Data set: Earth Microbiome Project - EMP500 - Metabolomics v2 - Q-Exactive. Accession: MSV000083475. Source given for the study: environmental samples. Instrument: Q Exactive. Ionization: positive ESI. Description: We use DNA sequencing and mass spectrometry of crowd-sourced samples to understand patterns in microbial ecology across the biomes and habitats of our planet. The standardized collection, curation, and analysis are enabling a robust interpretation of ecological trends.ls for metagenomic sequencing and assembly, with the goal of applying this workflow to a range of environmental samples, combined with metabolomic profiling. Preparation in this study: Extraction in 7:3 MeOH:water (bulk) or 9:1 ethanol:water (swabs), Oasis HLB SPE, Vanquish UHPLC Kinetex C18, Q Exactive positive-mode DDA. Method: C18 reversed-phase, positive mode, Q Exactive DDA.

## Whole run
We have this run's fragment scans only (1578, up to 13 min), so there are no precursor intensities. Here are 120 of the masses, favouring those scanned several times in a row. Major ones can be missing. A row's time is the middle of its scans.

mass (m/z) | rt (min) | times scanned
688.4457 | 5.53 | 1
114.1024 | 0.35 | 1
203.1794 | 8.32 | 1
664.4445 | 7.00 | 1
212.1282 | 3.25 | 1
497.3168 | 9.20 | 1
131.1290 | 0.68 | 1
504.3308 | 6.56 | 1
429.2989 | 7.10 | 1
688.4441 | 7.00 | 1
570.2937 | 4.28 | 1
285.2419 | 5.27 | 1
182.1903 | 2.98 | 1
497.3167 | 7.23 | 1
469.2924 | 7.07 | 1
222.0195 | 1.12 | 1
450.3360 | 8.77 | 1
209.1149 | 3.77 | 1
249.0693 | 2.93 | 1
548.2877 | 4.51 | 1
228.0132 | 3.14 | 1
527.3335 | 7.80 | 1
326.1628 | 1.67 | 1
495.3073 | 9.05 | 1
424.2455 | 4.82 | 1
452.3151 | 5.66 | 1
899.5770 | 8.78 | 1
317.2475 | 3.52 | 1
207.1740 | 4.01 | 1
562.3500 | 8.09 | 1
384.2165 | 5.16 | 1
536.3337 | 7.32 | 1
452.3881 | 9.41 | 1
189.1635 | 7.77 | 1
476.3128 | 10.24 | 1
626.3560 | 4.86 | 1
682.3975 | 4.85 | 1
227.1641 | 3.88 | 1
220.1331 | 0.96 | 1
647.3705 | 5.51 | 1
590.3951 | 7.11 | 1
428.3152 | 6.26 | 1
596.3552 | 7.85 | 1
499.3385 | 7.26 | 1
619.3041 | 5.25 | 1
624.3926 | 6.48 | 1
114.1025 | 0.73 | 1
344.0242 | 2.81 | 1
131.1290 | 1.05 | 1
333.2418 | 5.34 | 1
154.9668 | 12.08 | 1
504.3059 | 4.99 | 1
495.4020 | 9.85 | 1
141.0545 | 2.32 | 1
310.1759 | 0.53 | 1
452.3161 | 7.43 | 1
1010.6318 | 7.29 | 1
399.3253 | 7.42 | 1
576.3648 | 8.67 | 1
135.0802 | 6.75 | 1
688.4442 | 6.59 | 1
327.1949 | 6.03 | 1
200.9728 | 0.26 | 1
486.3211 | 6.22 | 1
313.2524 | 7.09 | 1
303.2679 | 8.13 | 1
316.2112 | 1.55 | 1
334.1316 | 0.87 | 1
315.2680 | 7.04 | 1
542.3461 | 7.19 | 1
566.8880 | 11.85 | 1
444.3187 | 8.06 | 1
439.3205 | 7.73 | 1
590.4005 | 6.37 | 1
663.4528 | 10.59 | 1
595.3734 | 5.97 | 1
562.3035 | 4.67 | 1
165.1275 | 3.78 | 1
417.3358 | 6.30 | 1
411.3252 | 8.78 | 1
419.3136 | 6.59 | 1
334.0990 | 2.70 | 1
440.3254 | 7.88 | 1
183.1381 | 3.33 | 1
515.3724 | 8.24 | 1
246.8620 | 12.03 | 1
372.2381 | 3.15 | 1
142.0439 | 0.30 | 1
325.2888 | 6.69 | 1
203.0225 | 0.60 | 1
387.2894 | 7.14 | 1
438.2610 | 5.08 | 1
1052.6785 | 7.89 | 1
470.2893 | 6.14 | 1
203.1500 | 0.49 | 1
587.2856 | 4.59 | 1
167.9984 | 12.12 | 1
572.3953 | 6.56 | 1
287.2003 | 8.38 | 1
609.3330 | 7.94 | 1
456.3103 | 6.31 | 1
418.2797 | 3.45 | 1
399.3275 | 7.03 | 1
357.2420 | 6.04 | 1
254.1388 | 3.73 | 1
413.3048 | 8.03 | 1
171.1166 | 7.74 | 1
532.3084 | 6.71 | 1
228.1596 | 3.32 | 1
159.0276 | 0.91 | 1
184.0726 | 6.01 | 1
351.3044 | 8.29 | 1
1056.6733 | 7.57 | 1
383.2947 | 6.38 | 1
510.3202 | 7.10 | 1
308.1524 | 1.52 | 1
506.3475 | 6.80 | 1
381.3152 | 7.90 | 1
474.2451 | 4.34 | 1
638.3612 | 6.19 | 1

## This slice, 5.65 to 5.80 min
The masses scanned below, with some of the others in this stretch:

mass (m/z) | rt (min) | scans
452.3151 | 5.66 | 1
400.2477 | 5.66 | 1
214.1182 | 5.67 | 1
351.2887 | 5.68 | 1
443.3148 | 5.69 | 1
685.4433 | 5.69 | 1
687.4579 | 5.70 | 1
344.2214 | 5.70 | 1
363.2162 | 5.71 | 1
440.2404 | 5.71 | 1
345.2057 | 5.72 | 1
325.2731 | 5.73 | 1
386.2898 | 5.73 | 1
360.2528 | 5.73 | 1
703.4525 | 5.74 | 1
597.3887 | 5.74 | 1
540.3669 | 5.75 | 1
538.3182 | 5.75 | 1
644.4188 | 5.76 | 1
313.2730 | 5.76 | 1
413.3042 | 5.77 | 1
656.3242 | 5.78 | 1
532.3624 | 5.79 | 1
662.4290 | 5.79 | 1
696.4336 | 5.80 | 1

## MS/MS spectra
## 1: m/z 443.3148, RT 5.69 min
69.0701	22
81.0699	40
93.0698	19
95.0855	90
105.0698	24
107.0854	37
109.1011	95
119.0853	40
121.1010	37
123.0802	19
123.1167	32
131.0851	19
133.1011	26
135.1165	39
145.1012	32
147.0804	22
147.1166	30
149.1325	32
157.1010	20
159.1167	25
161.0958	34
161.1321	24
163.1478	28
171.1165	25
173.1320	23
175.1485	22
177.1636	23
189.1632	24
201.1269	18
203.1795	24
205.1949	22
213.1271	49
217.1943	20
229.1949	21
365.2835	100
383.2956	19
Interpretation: Composition C28H43O4+; not identified further. Estimated probability 1.00.
Annotated peaks: 69.0701 = C5H9+; 81.0699 = C6H9+; 93.0698 = C7H9+; 95.0855 = C7H11+; 105.0698 = C8H9+; 107.0854 = C8H11+; 109.1011 = C8H13+; 119.0853 = C9H11+; 123.0802 = C8H11O+; 131.0851 = C10H11+; 145.1012 = C11H13+; 147.0804 = C10H11O+; 147.1166 = C11H15+; 149.1325 = C11H17+; 157.1010 = C12H13+; 159.1167 = C12H15+; 161.0958 = C11H13O+; 161.1321 = C12H17+; 163.1478 = C12H19+; 171.1165 = C13H15+; 173.1320 = C13H17+; 175.1485 = C13H19+; 177.1636 = C13H21+; 189.1632 = C14H21+; 201.1269 = C14H17O+; 203.1795 = C15H23+; 205.1949 = C15H25+; 213.1271 = C15H17O+; 217.1943 = C16H25+; 229.1949 = C17H25+; 365.2835 = C26H37O+ (loss of C2H6O3)

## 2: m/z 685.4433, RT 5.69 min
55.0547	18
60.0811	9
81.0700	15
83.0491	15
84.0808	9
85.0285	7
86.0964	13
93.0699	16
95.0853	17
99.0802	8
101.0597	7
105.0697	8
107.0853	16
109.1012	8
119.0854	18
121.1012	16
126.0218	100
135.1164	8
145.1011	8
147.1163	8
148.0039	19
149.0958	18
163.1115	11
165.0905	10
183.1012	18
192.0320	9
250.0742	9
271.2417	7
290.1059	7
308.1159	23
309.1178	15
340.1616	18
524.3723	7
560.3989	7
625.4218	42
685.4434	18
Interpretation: Precursor loses C2H4O2 to 625.4218. Fragments with one fitting formula: 163.1115 C11H15O+, 149.0958 C10H13O+, 147.1163 C11H15+, 145.1011 C11H13+, 119.0854 C9H11+, 109.1012 C8H13+, 107.0853 C8H11+, 105.0697 C8H9+, 101.0597 C5H9O2+, 99.0802 C6H11O+, 95.0853 C7H11+, 93.0699 C7H9+, 86.0964 C5H12N+, 85.0285 C4H5O2+, 84.0808 C5H10N+, 83.0491 C5H7O+, 81.0700 C6H9+, 60.0811 C3H10N+, 55.0547 C4H7+. No confident formula. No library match.

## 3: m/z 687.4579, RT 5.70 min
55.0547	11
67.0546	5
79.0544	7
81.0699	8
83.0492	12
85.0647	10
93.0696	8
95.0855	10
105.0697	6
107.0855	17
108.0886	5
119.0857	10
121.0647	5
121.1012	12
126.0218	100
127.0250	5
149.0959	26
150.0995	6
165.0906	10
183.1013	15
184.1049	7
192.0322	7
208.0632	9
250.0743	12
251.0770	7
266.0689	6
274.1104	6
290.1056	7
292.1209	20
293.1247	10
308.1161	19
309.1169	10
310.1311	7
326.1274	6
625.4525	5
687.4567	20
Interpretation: Fragments with one fitting formula: 149.0959 C10H13O+, 121.0647 C8H9O+, 119.0857 C9H11+, 107.0855 C8H11+, 105.0697 C8H9+, 95.0855 C7H11+, 93.0696 C7H9+, 85.0647 C5H9O+, 83.0492 C5H7O+, 81.0699 C6H9+, 79.0544 C6H7+, 67.0546 C5H7+, 55.0547 C4H7+. No confident formula. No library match.

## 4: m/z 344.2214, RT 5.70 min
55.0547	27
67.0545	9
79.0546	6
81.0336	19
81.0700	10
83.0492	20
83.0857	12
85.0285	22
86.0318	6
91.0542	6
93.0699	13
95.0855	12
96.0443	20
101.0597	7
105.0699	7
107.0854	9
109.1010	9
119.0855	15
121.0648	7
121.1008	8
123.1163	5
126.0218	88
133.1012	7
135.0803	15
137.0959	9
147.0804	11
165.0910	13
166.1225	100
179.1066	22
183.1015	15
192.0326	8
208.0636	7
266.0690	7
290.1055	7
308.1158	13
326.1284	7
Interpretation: Fragments with one fitting formula: 166.1225 C10H16NO+, 165.0910 C10H13O2+, 137.0959 C9H13O+, 135.0803 C9H11O+, 121.0648 C8H9O+, 119.0855 C9H11+, 109.1010 C8H13+, 107.0854 C8H11+, 105.0699 C8H9+, 101.0597 C5H9O2+, 96.0443 C5H6NO+, 95.0855 C7H11+, 93.0699 C7H9+, 91.0542 C7H7+, 85.0285 C4H5O2+, 83.0857 C6H11+, 83.0492 C5H7O+, 81.0700 C6H9+, 81.0336 C5H5O+, 79.0546 C6H7+, 67.0545 C5H7+, 55.0547 C4H7+. No confident formula. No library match.

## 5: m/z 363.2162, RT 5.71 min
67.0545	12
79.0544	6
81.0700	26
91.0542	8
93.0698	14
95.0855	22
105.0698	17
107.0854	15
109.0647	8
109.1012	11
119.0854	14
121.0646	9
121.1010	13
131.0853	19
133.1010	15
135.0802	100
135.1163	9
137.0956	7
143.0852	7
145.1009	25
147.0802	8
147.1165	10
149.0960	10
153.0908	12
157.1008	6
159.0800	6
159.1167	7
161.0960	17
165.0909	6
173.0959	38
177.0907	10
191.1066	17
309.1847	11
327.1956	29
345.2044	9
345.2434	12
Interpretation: Likely formula C21H30O5 ([M+H]+, ion C21H31O5+). Estimated probability 0.80.
Annotated peaks: 67.0545 = C5H7+; 79.0544 = C6H7+; 81.0700 = C6H9+; 91.0542 = C7H7+; 93.0698 = C7H9+; 95.0855 = C7H11+; 105.0698 = C8H9+; 107.0854 = C8H11+; 109.0647 = C7H9O+; 109.1012 = C8H13+; 119.0854 = C9H11+; 121.0646 = C8H9O+; 131.0853 = C10H11+; 135.0802 = C9H11O+; 137.0956 = C9H13O+; 143.0852 = C11H11+; 145.1009 = C11H13+; 147.0802 = C10H11O+; 147.1165 = C11H15+; 149.0960 = C10H13O+; 153.0908 = C9H13O2+; 157.1008 = C12H13+; 159.0800 = C11H11O+; 159.1167 = C12H15+; 161.0960 = C11H13O+; 165.0909 = C10H13O2+; 173.0959 = C12H13O+; 177.0907 = C11H13O2+; 191.1066 = C12H15O2+; 309.1847 = C21H25O2+ (loss of 3 H2O); 327.1956 = C21H27O3+ (loss of 2 H2O)

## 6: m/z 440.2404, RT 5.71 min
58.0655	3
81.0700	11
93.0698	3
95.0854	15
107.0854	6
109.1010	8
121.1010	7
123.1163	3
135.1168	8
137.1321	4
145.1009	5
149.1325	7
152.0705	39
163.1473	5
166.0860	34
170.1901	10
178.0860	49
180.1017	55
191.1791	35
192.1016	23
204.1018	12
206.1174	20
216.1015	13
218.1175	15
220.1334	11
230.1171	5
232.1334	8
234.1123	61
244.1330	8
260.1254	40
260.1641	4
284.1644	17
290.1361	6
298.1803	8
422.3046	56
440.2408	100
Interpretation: Fragments with one fitting formula: 170.1901 C11H24N+, 152.0705 C8H10NO2+, 149.1325 C11H17+, 145.1009 C11H13+, 137.1321 C10H17+, 109.1010 C8H13+, 107.0854 C8H11+, 95.0854 C7H11+, 93.0698 C7H9+, 81.0700 C6H9+, 58.0655 C3H8N+. No confident formula. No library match.

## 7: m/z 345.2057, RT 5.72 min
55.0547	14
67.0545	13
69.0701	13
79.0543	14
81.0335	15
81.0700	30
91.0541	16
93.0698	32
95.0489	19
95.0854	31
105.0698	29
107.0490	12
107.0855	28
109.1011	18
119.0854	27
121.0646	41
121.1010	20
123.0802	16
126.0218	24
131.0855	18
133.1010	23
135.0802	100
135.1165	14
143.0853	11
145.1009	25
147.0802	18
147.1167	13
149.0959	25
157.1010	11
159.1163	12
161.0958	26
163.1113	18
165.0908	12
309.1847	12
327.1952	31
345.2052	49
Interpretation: Elutes with scan 5, and the two masses fit one molecule, C21H30O5, as [M+H]+ there and [M+H-H2O]+ here. The ion is then C21H29O4+.
Annotated peaks: 55.0547 = C4H7+; 67.0545 = C5H7+; 69.0701 = C5H9+; 79.0543 = C6H7+; 81.0335 = C5H5O+; 81.0700 = C6H9+; 91.0541 = C7H7+; 93.0698 = C7H9+; 95.0489 = C6H7O+; 95.0854 = C7H11+; 105.0698 = C8H9+; 107.0490 = C7H7O+; 107.0855 = C8H11+; 109.1011 = C8H13+; 119.0854 = C9H11+; 121.0646 = C8H9O+; 123.0802 = C8H11O+; 131.0855 = C10H11+; 135.0802 = C9H11O+; 143.0853 = C11H11+; 145.1009 = C11H13+; 147.0802 = C10H11O+; 147.1167 = C11H15+; 149.0959 = C10H13O+; 157.1010 = C12H13+; 159.1163 = C12H15+; 161.0958 = C11H13O+; 163.1113 = C11H15O+; 165.0908 = C10H13O2+; 309.1847 = C21H25O2+ (loss of 2 H2O); 327.1952 = C21H27O3+ (loss of H2O); 345.2052 = precursor

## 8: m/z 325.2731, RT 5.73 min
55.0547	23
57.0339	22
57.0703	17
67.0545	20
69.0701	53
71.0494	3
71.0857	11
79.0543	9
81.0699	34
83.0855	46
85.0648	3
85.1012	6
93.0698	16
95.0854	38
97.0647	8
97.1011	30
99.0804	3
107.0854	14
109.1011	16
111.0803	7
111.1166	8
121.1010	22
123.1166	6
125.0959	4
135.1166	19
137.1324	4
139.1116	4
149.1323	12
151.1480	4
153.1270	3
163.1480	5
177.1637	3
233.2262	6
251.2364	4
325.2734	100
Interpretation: Likely formula C20H38O4 ([M+H-H2O]+, ion C20H37O3+). Estimated probability 0.91. Class: Glycerolipids.
Annotated peaks: 55.0547 = C4H7+; 57.0339 = C3H5O+; 57.0703 = C4H9+; 67.0545 = C5H7+; 69.0701 = C5H9+; 71.0494 = C4H7O+; 71.0857 = C5H11+; 79.0543 = C6H7+; 81.0699 = C6H9+; 83.0855 = C6H11+; 85.0648 = C5H9O+; 85.1012 = C6H13+; 93.0698 = C7H9+; 95.0854 = C7H11+; 97.0647 = C6H9O+; 97.1011 = C7H13+; 99.0804 = C6H11O+; 107.0854 = C8H11+; 109.1011 = C8H13+; 111.0803 = C7H11O+; 111.1166 = C8H15+; 125.0959 = C8H13O+; 137.1324 = C10H17+; 139.1116 = C9H15O+; 149.1323 = C11H17+; 151.1480 = C11H19+; 153.1270 = C10H17O+; 163.1480 = C12H19+; 177.1637 = C13H21+; 233.2262 = C17H29+ (loss of C3H8O3); 251.2364 = C17H31O+ (loss of C3H6O2); 325.2734 = precursor

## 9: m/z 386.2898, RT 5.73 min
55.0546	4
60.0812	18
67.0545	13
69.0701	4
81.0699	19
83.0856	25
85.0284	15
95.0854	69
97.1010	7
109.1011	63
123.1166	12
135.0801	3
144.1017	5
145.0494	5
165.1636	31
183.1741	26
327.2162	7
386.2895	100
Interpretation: Composition C21H40NO5+; not identified further. Estimated probability 1.00.
Annotated peaks: 55.0546 = C4H7+; 60.0812 = C3H10N+; 67.0545 = C5H7+; 69.0701 = C5H9+; 81.0699 = C6H9+; 83.0856 = C6H11+; 85.0284 = C4H5O2+; 95.0854 = C7H11+; 97.1010 = C7H13+; 109.1011 = C8H13+; 135.0801 = C9H11O+; 144.1017 = C7H14NO2+; 145.0494 = C6H9O4+; 165.1636 = C12H21+; 183.1741 = C12H23O+; 327.2162 = C18H31O5+ (loss of C3H9N); 386.2895 = precursor

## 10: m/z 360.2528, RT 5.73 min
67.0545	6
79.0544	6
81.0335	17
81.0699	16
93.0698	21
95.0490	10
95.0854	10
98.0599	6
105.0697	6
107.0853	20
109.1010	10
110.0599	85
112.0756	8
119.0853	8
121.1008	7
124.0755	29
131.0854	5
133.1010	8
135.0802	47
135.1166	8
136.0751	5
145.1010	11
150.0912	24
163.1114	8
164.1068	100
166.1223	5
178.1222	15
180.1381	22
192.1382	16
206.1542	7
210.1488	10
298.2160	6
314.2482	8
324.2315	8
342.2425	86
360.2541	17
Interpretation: Likely formula C22H33NO3 ([M+H]+, ion C22H34NO3+). Estimated probability 0.90. Class: Prenol lipids.
Annotated peaks: 67.0545 = C5H7+; 79.0544 = C6H7+; 81.0335 = C5H5O+; 81.0699 = C6H9+; 93.0698 = C7H9+; 95.0490 = C6H7O+; 95.0854 = C7H11+; 98.0599 = C5H8NO+; 105.0697 = C8H9+; 107.0853 = C8H11+; 109.1010 = C8H13+; 110.0599 = C6H8NO+; 112.0756 = C6H10NO+; 119.0853 = C9H11+; 124.0755 = C7H10NO+; 131.0854 = C10H11+; 135.0802 = C9H11O+; 136.0751 = C8H10NO+; 145.1010 = C11H13+; 150.0912 = C9H12NO+; 163.1114 = C11H15O+; 164.1068 = C10H14NO+; 166.1223 = C10H16NO+; 178.1222 = C11H16NO+; 180.1381 = C11H18NO+; 192.1382 = C12H18NO+; 206.1542 = C13H20NO+; 210.1488 = C12H20NO2+; 298.2160 = C20H28NO+ (loss of C2H6O2); 314.2482 = C21H32NO+ (loss of CH2O2); 324.2315 = C22H30NO+ (loss of 2 H2O); 342.2425 = C22H32NO2+ (loss of H2O); 360.2541 = precursor

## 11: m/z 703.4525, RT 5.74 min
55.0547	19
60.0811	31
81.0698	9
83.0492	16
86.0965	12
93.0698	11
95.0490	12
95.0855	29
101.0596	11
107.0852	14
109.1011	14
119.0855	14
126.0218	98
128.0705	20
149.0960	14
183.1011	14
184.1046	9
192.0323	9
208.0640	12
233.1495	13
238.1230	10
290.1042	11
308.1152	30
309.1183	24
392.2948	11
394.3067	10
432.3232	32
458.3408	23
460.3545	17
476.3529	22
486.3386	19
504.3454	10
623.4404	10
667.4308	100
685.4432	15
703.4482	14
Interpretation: Tentative composition C39H63N2O9+. Estimated probability 0.63.
Annotated peaks: 55.0547 = C4H7+; 60.0811 = C3H10N+; 81.0698 = C6H9+; 83.0492 = C5H7O+; 86.0965 = C5H12N+; 93.0698 = C7H9+; 95.0490 = C6H7O+; 95.0855 = C7H11+; 101.0596 = C5H9O2+; 107.0852 = C8H11+; 109.1011 = C8H13+; 119.0855 = C9H11+; 128.0705 = C6H10NO2+; 149.0960 = C10H13O+; 183.1011 = C10H15O3+; 233.1495 = C10H21N2O4+; 238.1230 = C16H16NO+; 290.1042 = C18H14N2O2+•; 308.1152 = C18H16N2O3+•; 309.1183 = C12H21O9+; 392.2948 = C27H38NO+; 394.3067 = C24H42O4+•; 432.3232 = C27H44O4+•; 460.3545 = C29H48O4+•; 476.3529 = C32H46NO2+; 623.4404 = C38H59N2O5+ (loss of CH4O4); 667.4308 = C39H59N2O7+ (loss of 2 H2O); 685.4432 = C39H61N2O8+ (loss of H2O); 703.4482 = precursor

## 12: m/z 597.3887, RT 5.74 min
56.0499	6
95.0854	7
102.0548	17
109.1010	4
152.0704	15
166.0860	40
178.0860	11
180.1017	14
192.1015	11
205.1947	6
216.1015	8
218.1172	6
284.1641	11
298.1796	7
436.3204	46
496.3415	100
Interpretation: Likely formula C35H52N2O6 ([M+H]+, ion C35H53N2O6+). Estimated probability 0.76.
Annotated peaks: 56.0499 = C3H6N+; 95.0854 = C7H11+; 102.0548 = C4H8NO2+; 109.1010 = C8H13+; 152.0704 = C8H10NO2+; 166.0860 = C9H12NO2+; 178.0860 = C10H12NO2+; 180.1017 = C10H14NO2+; 192.1015 = C11H14NO2+; 205.1947 = C15H25+; 216.1015 = C13H14NO2+; 218.1172 = C13H16NO2+; 284.1641 = C18H22NO2+; 298.1796 = C19H24NO2+; 436.3204 = C29H42NO2+; 496.3415 = C31H46NO4+

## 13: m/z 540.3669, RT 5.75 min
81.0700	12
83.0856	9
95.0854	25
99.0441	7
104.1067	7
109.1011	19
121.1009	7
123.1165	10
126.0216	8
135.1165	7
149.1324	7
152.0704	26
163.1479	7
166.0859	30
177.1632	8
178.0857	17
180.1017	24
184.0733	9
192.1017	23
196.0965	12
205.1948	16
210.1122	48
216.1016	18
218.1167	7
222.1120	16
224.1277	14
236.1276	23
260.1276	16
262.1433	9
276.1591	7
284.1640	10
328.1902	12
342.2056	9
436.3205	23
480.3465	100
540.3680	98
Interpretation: Composition C33H50NO5+; not identified further. Estimated probability 0.94.
Annotated peaks: 81.0700 = C6H9+; 83.0856 = C6H11+; 95.0854 = C7H11+; 99.0441 = C5H7O2+; 104.1067 = C5H14NO+; 109.1011 = C8H13+; 149.1324 = C11H17+; 152.0704 = C8H10NO2+; 163.1479 = C12H19+; 166.0859 = C9H12NO2+; 177.1632 = C13H21+; 178.0857 = C10H12NO2+; 180.1017 = C10H14NO2+; 192.1017 = C11H14NO2+; 196.0965 = C10H14NO3+; 205.1948 = C15H25+; 210.1122 = C11H16NO3+; 216.1016 = C13H14NO2+; 218.1167 = C13H16NO2+; 222.1120 = C12H16NO3+; 224.1277 = C12H18NO3+; 236.1276 = C13H18NO3+; 260.1276 = C15H18NO3+; 262.1433 = C15H20NO3+; 276.1591 = C16H22NO3+; 284.1640 = C18H22NO2+; 328.1902 = C20H26NO3+; 342.2056 = C21H28NO3+; 436.3205 = C29H42NO2+; 480.3465 = C31H46NO3+ (loss of C2H4O2); 540.3680 = precursor

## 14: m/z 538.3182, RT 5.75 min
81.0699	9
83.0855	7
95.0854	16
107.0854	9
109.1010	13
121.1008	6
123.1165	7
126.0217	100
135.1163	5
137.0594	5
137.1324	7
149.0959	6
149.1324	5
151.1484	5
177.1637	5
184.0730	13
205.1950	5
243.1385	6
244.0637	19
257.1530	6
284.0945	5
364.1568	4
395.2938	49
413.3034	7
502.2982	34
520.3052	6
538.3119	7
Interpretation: Likely formula C29H47NO6S ([M+H]+, ion C29H48NO6S+). Estimated probability 0.77.
Annotated peaks: 81.0699 = C6H9+; 83.0855 = C6H11+; 95.0854 = C7H11+; 107.0854 = C8H11+; 109.1010 = C8H13+; 126.0217 = C2H8NO3S+; 137.0594 = C8H9O2+; 137.1324 = C10H17+; 149.0959 = C10H13O+; 149.1324 = C11H17+; 151.1484 = C11H19+; 177.1637 = C13H21+; 205.1950 = C15H25+; 243.1385 = C16H19O2+; 244.0637 = C10H14NO4S+; 257.1530 = C17H21O2+; 284.0945 = C13H18NO4S+; 364.1568 = C19H26NO4S+; 395.2938 = C27H39O2+; 413.3034 = C27H41O3+; 502.2982 = C29H44NO4S+ (loss of 2 H2O)

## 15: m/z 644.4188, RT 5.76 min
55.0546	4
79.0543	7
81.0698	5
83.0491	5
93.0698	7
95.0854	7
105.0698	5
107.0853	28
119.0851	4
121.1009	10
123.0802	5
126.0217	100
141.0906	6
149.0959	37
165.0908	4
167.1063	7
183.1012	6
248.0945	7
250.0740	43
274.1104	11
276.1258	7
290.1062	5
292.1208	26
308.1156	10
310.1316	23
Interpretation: Tentative composition C34H62NO8S+. This ion alone may not settle the call. Estimated probability 0.72.
Annotated peaks: 55.0546 = C4H7+; 79.0543 = C6H7+; 81.0698 = C6H9+; 83.0491 = C5H7O+; 93.0698 = C7H9+; 95.0854 = C7H11+; 105.0698 = C8H9+; 107.0853 = C8H11+; 119.0851 = C9H11+; 123.0802 = C8H11O+; 126.0217 = C2H8NO3S+; 141.0906 = C8H13O2+; 149.0959 = C10H13O+; 165.0908 = C10H13O2+; 167.1063 = C10H15O2+; 183.1012 = C10H15O3+; 248.0945 = C10H18NO4S+; 250.0740 = C9H16NO5S+; 274.1104 = C12H20NO4S+; 276.1258 = C12H22NO4S+; 290.1062 = C12H20NO5S+; 292.1208 = C12H22NO5S+; 308.1156 = C12H22NO6S+; 310.1316 = C12H24NO6S+

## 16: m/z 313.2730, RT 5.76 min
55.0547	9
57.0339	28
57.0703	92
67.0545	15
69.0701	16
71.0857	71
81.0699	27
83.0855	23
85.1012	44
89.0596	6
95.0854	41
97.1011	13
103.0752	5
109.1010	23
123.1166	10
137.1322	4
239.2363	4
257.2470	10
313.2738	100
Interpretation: Composition C19H37O3+; not identified further. Estimated probability 1.00. Class: Glycerolipids.
Annotated peaks: 55.0547 = C4H7+; 57.0339 = C3H5O+; 57.0703 = C4H9+; 67.0545 = C5H7+; 69.0701 = C5H9+; 71.0857 = C5H11+; 81.0699 = C6H9+; 83.0855 = C6H11+; 85.1012 = C6H13+; 95.0854 = C7H11+; 97.1011 = C7H13+; 103.0752 = C5H11O2+; 109.1010 = C8H13+; 137.1322 = C10H17+; 239.2363 = C16H31O+ (loss of C3H6O2); 257.2470 = C16H33O2+ (loss of C3H4O); 313.2738 = precursor

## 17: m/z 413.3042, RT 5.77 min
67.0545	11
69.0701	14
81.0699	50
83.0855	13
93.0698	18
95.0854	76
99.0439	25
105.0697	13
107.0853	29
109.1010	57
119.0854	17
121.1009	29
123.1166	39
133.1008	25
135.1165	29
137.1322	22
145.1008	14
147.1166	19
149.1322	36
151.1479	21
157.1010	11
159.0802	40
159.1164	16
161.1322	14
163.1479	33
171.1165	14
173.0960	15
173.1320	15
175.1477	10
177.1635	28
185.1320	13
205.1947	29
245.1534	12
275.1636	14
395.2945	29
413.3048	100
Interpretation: Level 3: related to the [M+H-2H2O]+ ion of Obeticholic acid, CCC1C(O)C2C3CCC(C(C)CCC(=O)O)C3(C)CCC2C2(C)CCC(O)CC12, with +CO (+27.9949 Da). Ion formula C27H41O3+. Treat the relationship as a lead only.
Annotated peaks: 67.0545 = C5H7+; 81.0699 = C6H9+; 83.0855 = C6H11+; 93.0698 = C7H9+; 95.0854 = C7H11+; 99.0439 = C5H7O2+; 105.0697 = C8H9+; 107.0853 = C8H11+; 109.1010 = C8H13+; 119.0854 = C9H11+; 137.1322 = C10H17+; 145.1008 = C11H13+; 147.1166 = C11H15+; 149.1322 = C11H17+; 159.0802 = C11H11O+; 159.1164 = C12H15+; 161.1322 = C12H17+; 163.1479 = C12H19+; 173.0960 = C12H13O+; 173.1320 = C13H17+; 175.1477 = C13H19+; 177.1635 = C13H21+; 185.1320 = C14H17+; 413.3048 = precursor

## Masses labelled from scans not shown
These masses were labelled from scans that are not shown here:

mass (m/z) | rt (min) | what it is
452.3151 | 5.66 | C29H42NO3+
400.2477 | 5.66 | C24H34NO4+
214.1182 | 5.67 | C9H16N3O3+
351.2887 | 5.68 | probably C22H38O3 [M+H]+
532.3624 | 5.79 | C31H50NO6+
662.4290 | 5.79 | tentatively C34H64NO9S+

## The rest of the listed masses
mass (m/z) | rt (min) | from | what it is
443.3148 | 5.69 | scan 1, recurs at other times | C28H43O4+ (perhaps background, or a peak's tail)
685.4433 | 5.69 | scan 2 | not assigned
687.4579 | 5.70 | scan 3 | not assigned
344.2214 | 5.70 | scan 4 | not assigned
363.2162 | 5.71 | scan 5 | probably C21H30O5 [M+H]+
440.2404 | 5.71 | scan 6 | not assigned
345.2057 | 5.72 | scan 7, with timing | probably [M+H-H2O]+ of the molecule that gives 363.2162 (C21H30O5)
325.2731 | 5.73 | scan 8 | probably C20H38O4 [M+H-H2O]+
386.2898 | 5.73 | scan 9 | C21H40NO5+
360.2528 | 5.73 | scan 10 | probably C22H33NO3 [M+H]+
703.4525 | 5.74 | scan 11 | tentatively C39H63N2O9+
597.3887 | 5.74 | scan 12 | probably C35H52N2O6 [M+H]+
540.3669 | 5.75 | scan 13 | C33H50NO5+
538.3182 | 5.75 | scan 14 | probably C29H47NO6S [M+H]+
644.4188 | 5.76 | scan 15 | tentatively C34H62NO8S+
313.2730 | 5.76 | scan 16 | C19H37O3+
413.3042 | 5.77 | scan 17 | C27H41O3+
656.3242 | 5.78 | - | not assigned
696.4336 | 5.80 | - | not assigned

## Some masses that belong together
- At 5.71 min, 2 masses probably come from one molecule, C21H30O5: 363.2162 [M+H]+ and 345.2057 [M+H-H2O]+.